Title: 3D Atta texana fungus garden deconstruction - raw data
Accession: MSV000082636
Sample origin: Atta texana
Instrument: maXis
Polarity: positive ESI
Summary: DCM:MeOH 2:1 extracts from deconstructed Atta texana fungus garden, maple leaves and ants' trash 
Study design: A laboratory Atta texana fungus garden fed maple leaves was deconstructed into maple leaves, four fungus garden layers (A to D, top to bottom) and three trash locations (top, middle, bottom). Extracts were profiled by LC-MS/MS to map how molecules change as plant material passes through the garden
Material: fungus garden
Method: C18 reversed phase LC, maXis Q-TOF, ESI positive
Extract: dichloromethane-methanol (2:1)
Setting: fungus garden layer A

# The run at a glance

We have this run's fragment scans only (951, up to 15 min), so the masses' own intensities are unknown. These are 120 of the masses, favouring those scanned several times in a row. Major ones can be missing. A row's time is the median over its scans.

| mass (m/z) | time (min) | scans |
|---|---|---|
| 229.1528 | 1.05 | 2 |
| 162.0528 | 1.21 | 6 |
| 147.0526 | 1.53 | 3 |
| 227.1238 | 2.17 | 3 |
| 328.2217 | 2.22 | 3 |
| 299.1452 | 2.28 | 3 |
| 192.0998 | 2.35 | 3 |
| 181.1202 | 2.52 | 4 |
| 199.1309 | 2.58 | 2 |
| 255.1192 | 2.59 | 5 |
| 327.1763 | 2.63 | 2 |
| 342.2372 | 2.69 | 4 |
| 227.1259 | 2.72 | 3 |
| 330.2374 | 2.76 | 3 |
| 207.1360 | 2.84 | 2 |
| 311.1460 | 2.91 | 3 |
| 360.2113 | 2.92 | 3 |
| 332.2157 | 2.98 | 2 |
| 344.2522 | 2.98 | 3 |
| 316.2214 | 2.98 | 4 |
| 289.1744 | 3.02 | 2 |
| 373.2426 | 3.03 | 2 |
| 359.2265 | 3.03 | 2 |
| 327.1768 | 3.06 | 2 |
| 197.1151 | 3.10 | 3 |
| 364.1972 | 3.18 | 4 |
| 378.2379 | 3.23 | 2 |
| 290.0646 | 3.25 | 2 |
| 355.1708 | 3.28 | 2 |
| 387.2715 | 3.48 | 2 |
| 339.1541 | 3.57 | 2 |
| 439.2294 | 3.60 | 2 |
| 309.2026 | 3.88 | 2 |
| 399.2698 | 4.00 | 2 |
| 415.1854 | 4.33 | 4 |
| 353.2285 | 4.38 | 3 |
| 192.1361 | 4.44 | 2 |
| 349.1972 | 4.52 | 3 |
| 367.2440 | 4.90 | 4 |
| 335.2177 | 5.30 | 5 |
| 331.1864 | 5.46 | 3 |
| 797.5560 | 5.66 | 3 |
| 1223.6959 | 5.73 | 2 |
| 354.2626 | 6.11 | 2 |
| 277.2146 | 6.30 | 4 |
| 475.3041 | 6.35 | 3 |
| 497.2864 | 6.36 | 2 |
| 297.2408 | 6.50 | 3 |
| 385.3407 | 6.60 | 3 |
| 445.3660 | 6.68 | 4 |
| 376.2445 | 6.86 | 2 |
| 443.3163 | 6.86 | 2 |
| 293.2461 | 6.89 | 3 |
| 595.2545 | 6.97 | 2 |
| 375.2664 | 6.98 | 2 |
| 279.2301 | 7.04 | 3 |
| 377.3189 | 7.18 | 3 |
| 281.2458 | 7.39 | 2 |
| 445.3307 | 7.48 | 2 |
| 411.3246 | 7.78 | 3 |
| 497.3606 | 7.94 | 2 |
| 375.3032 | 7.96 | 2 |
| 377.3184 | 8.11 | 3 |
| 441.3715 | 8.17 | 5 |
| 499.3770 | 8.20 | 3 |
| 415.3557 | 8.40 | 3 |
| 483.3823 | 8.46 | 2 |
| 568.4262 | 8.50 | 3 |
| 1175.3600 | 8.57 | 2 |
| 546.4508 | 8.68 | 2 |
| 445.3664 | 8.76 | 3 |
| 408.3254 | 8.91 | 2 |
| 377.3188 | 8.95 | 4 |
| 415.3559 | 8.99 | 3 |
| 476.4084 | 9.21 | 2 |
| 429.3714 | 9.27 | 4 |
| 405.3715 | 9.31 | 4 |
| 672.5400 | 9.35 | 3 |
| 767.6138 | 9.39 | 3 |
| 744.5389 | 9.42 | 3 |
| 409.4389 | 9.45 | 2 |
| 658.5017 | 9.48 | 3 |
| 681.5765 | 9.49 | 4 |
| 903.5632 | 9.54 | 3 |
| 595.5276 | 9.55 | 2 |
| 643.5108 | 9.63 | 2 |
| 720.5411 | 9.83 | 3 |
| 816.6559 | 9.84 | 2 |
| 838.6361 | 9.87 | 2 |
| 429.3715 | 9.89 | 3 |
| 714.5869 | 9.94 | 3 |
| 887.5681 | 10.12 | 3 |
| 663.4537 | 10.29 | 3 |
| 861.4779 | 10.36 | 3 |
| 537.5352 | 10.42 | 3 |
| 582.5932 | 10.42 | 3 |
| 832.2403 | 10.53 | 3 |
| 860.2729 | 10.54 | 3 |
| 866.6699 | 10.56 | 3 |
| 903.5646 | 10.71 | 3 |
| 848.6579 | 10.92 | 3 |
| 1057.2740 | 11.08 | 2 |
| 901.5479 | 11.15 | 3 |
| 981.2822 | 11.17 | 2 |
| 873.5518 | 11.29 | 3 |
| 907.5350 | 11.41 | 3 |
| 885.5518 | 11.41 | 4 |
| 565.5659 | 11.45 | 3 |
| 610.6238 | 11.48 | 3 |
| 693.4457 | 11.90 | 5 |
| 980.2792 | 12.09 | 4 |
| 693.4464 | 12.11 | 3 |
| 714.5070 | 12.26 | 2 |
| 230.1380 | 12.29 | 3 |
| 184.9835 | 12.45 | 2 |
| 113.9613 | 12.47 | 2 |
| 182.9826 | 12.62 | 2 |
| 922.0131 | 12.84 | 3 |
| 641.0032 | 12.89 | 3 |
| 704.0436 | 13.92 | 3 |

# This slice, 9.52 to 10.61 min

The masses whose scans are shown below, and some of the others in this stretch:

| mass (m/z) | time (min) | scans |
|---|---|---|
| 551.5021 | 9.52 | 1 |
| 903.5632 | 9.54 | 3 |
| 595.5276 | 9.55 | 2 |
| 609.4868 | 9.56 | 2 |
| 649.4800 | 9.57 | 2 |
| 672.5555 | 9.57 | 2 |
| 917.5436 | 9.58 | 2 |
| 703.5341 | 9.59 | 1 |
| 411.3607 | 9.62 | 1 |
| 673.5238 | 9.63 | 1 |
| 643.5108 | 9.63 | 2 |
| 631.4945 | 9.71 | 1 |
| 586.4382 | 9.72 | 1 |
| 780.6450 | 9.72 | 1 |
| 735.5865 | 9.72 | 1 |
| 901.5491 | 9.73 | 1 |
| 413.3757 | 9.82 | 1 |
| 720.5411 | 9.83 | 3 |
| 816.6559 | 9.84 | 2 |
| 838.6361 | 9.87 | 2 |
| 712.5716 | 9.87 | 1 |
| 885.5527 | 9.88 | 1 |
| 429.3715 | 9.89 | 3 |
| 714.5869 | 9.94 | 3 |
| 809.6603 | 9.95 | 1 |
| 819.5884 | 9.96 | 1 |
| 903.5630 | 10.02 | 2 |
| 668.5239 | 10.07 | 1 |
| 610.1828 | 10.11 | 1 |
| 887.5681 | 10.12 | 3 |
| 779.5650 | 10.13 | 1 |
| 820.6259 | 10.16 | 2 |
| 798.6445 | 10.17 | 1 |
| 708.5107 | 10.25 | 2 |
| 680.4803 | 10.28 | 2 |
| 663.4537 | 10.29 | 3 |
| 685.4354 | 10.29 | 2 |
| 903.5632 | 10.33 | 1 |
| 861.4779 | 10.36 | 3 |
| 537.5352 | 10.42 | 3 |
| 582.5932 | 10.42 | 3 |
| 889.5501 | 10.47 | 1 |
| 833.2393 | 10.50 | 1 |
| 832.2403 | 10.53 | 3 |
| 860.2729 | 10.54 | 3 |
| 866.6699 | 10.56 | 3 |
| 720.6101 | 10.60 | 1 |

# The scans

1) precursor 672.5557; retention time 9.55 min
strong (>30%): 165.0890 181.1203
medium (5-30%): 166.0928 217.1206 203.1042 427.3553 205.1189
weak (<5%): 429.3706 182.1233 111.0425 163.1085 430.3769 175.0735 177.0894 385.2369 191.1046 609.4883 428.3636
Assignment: Tentative composition C42H74NO5+. A better scan would help confirm this. Some main peaks are unassigned, so the spectrum may be mixed.

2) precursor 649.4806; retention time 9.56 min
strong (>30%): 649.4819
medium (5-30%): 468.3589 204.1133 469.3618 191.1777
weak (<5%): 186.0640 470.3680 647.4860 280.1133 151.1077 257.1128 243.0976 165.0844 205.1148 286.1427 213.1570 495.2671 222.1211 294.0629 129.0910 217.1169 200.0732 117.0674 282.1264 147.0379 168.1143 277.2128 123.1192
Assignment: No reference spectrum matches. No confident formula. By mass alone: 151.1077 C5H15N2O3+, 129.0910 C7H13O2+.

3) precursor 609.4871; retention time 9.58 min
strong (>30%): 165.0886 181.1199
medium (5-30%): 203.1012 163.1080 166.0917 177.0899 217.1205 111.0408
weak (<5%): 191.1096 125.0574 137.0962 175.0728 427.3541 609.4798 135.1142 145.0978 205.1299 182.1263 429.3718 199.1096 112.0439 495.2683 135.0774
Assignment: Tentative composition C40H65O4+. A better scan would help confirm this. Some main peaks are unassigned, so the spectrum may be mixed.

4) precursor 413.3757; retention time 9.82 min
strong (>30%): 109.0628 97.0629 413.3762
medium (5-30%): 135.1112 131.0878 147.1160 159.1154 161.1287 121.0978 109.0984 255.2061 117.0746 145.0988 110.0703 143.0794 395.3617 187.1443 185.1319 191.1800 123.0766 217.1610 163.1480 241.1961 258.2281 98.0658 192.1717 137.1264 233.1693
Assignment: Tentative composition C29H49O+. Some main peaks are unassigned, so the spectrum may be mixed.

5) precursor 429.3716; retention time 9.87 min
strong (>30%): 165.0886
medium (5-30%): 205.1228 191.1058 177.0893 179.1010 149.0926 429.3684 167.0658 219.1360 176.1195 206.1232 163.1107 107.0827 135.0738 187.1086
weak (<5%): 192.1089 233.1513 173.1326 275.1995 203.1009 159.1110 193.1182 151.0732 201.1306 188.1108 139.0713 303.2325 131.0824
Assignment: The ion is C29H49O2+. A better scan would help confirm this. Some main peaks are unassigned, so the spectrum may be mixed.

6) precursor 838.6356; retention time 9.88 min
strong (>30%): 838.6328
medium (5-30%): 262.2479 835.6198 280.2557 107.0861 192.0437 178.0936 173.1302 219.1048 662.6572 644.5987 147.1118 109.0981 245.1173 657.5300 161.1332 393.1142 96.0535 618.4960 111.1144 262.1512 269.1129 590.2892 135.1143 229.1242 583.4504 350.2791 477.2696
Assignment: The ion is C46H89NNaO10+. Another ion of the same compound would help confirm this.

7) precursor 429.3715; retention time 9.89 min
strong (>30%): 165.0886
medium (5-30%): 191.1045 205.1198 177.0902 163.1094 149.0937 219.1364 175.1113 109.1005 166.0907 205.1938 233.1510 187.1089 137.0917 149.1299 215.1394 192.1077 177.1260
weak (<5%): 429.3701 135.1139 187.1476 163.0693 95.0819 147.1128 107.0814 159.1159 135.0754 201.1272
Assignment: The ion is C29H49O2+. A better scan would help confirm this. Some main peaks are unassigned, so the spectrum may be mixed.

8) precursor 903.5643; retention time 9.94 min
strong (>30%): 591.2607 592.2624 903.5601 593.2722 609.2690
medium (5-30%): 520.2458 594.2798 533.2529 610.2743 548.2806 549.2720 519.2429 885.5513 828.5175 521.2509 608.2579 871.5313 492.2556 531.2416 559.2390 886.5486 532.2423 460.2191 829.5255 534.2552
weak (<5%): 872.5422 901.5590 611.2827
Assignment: C55H75N4O7+; most likely C55H74N4O7 as [M+H]+. No structure assigned. Estimated probability 0.87. Class: Tetrapyrroles and derivatives.
Peaks: 532.2423 C30H34N3O6+; 548.2806 C36H38NO4+; 591.2607 C35H35N4O5+; 609.2690 C35H37N4O6+; 611.2827 C35H39N4O6+; 828.5175 C54H70NO6+; 829.5255 C52H69N4O5+; 885.5513 C55H73N4O6+; 903.5601 C55H75N4O7+ (precursor)

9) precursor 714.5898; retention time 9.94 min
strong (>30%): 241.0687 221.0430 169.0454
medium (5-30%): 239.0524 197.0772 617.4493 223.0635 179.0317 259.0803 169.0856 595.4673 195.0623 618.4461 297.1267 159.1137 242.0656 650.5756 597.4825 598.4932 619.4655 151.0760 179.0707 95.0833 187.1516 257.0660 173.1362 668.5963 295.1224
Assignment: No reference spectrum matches. No confident formula. Precursor loses CH2O2 + H2O to 650.5756. By mass alone: 151.0760 C9H11O2+.

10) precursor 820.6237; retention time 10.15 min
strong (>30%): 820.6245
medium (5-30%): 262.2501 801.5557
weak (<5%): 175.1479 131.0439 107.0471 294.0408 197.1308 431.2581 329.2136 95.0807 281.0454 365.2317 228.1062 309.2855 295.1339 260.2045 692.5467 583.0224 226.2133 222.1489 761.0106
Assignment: Probably HexCer 40:2;O3, C46H87NO9, as [M+Na]+. Another ion of the same compound would help confirm this. Estimated probability 0.82.
Peaks: 107.0471 C5H8NaO+; 175.1479 C13H19+; 222.1489 C13H20NO2+; 262.2501 C16H33NNa+; 295.1339 C19H19O3+; 329.2136 C24H27N+•; 365.2317 C21H33O5+; 692.5467 C41H74NO7+; 820.6245 C46H87NNaO9+ (precursor)

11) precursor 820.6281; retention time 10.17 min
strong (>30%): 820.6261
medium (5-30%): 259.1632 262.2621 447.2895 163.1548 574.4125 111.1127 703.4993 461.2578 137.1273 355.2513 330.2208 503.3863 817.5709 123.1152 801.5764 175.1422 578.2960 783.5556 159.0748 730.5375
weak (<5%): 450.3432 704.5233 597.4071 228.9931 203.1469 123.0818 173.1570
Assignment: The ion is C46H87NNaO9+. Another ion of the same compound would help confirm this.

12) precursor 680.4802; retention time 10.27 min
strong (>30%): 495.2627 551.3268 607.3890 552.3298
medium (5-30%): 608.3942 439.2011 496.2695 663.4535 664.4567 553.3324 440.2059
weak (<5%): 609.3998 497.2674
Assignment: Tentative composition C42H67NO4P+.

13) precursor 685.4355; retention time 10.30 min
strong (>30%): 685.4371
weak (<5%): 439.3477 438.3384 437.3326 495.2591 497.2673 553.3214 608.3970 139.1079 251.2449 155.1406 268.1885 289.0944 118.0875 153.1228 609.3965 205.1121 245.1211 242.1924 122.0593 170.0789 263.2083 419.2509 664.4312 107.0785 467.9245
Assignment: Tentative composition C42H63NaO4P+. Another ion of the same compound would help confirm this.

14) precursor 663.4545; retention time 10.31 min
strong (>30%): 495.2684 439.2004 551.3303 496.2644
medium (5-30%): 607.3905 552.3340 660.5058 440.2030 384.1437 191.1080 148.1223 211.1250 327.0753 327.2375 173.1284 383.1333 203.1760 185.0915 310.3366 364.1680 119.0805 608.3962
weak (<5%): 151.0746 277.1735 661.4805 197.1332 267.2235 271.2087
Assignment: The ion is C42H64O4P+. A better scan would help confirm this.

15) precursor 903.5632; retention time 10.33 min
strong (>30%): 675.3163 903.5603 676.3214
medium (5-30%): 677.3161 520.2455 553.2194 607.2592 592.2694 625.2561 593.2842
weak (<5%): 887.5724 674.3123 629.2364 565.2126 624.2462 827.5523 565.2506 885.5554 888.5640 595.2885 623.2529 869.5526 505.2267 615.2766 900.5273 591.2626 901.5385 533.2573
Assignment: C55H75N4O7+; most likely C55H74N4O7 as [M+H]+. No structure assigned. A better scan would help confirm this. Estimated probability 0.82.
Peaks: 553.2194 C34H33O7+; 592.2694 C37H38NO6+; 674.3123 C42H44NO7+; 675.3163 C40H43N4O6+; 903.5603 C55H75N4O7+ (precursor)

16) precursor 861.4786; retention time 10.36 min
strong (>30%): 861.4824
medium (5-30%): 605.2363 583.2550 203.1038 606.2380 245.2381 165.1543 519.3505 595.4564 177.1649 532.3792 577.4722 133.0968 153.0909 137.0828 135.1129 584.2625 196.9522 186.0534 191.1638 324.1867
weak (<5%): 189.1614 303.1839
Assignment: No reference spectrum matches. No confident formula. By mass alone: 135.1129 C5H15N2O2+.

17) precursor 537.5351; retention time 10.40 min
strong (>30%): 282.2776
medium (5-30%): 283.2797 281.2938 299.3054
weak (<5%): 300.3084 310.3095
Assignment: [M+H]+ of C34H68N2O2; a weak lead is N-[2-(hexadecanoylamino)ethyl]hexadecanamide, CCCCCCCCCCCCCCCC(=O)NCCNC(=O)CCCCCCCCCCCCCCC or something close to it. Estimated probability 0.68. Class: Fatty Acyls.
Peaks: 281.2938 C18H37N2+; 282.2776 C18H36NO+; 299.3054 C18H39N2O+

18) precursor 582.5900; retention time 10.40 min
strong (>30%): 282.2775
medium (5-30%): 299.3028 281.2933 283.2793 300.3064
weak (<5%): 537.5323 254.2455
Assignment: [M+NH4]+ of C36H72N2O2; probably N-[2-(hexadecanoylamino)ethyl]octadecanamide, CCCCCCCCCCCCCCCCCC(=O)NCCNC(=O)CCCCCCCCCCCCCCC or a near isomer. Estimated probability 0.71.
Peaks: 282.2775 C18H36NO+; 537.5323 C34H69N2O2+

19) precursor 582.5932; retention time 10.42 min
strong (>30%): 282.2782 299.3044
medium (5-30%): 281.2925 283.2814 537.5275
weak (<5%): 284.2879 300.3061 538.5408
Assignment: [M+NH4]+ of C36H72N2O2; probably N-[2-(hexadecanoylamino)ethyl]octadecanamide, CCCCCCCCCCCCCCCCCC(=O)NCCNC(=O)CCCCCCCCCCCCCCC or a near isomer. Estimated probability 0.71.
Peaks: 282.2782 C18H36NO+; 299.3044 C18H39N2O+

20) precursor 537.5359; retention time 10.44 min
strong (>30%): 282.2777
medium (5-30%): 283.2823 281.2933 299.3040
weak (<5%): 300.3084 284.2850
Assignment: [M+H]+ of C34H68N2O2; a weak lead is N-[2-(hexadecanoylamino)ethyl]hexadecanamide, CCCCCCCCCCCCCCCC(=O)NCCNC(=O)CCCCCCCCCCCCCCC or something close to it. Estimated probability 0.68.
Peaks: 282.2777 C18H36NO+; 299.3040 C18H39N2O+

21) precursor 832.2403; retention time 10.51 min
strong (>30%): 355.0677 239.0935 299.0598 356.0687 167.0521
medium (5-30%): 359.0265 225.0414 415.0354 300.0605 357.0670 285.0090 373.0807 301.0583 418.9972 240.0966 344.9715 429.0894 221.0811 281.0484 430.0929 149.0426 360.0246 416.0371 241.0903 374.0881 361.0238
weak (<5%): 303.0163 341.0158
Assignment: Likely siloxane background ion. Estimated probability 0.95.

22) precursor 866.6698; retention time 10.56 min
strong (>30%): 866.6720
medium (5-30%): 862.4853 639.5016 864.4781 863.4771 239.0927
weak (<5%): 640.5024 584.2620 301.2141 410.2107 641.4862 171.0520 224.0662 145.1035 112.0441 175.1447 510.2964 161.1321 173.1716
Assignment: The ion is C48H93NNaO10+. Another ion of the same compound would help confirm this.

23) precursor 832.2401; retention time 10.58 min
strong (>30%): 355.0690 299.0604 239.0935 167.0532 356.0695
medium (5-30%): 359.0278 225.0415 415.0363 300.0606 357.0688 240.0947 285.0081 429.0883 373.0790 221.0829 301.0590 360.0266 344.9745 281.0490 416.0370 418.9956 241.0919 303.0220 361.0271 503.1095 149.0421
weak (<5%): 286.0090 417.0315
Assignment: Likely siloxane background ion. Estimated probability 0.95.

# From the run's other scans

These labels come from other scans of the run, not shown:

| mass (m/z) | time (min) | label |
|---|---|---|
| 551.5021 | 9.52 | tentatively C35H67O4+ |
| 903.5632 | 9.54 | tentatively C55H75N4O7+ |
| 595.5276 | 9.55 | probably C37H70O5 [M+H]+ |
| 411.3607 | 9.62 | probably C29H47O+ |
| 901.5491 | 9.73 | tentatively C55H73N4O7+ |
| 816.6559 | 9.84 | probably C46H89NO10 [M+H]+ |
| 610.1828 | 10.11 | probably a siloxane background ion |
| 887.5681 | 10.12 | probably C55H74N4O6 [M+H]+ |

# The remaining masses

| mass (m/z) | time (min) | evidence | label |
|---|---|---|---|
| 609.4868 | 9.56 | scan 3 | tentatively C40H65O4+ (the spectrum may be mixed) |
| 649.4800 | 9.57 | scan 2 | unassigned |
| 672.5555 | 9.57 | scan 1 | tentatively C42H74NO5+ (the spectrum may be mixed) |
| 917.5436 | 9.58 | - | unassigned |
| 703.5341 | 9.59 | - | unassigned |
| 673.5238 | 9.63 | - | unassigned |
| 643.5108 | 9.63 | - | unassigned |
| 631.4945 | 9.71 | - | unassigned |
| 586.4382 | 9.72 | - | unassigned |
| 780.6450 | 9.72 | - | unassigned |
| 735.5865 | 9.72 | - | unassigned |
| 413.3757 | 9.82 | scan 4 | tentatively C29H49O+ (the spectrum may be mixed) |
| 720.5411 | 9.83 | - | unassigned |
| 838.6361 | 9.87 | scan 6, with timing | probably [M+Na]+ of the molecule that gives 816.6559 (C46H89NO10) |
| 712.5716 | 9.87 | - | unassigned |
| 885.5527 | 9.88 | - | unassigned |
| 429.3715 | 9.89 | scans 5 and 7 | probably C29H49O2+ (the spectrum may be mixed) |
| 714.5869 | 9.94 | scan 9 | unassigned |
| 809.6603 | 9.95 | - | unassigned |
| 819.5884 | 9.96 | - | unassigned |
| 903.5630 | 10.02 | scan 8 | probably C55H74N4O7 [M+H]+ |
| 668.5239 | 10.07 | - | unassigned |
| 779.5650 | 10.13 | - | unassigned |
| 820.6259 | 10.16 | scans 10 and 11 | likely HexCer 40:2;O3, C46H87NO9 [M+Na]+ |
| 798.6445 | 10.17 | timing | probably [M+H]+ of the molecule that gives 820.6259 (likely HexCer 40:2;O3) |
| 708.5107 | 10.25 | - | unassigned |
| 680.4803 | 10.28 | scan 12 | tentatively C42H67NO4P+ |
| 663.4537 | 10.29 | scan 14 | probably C42H64O4P+ |
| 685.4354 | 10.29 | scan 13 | tentatively C42H63NaO4P+ |
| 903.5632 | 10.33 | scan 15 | probably C55H74N4O7 [M+H]+ |
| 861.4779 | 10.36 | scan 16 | unassigned |
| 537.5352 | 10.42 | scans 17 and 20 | tentatively N-[2-(hexadecanoylamino)ethyl]hexadecanamide or an isomer, C34H68N2O2 [M+H]+, usually a lab contaminant |
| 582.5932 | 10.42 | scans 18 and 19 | likely N-[2-(hexadecanoylamino)ethyl]octadecanamide or an isomer, C36H72N2O2 [M+NH4]+, usually a lab contaminant |
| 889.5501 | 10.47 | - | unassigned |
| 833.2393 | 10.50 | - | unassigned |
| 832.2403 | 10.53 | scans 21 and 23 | probably a siloxane background ion |
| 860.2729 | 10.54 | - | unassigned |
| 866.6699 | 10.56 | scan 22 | probably C48H93NNaO10+ |
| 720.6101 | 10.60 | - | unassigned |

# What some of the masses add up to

- At 9.84 min, 2 masses probably come from one molecule, C46H89NO10: 816.6559 [M+H]+ and 838.6361 [M+Na]+.
- At 10.16 min, 2 masses probably come from one molecule, likely HexCer 40:2;O3 (C46H87NO9): 820.6259 [M+Na]+ and 798.6445 [M+H]+.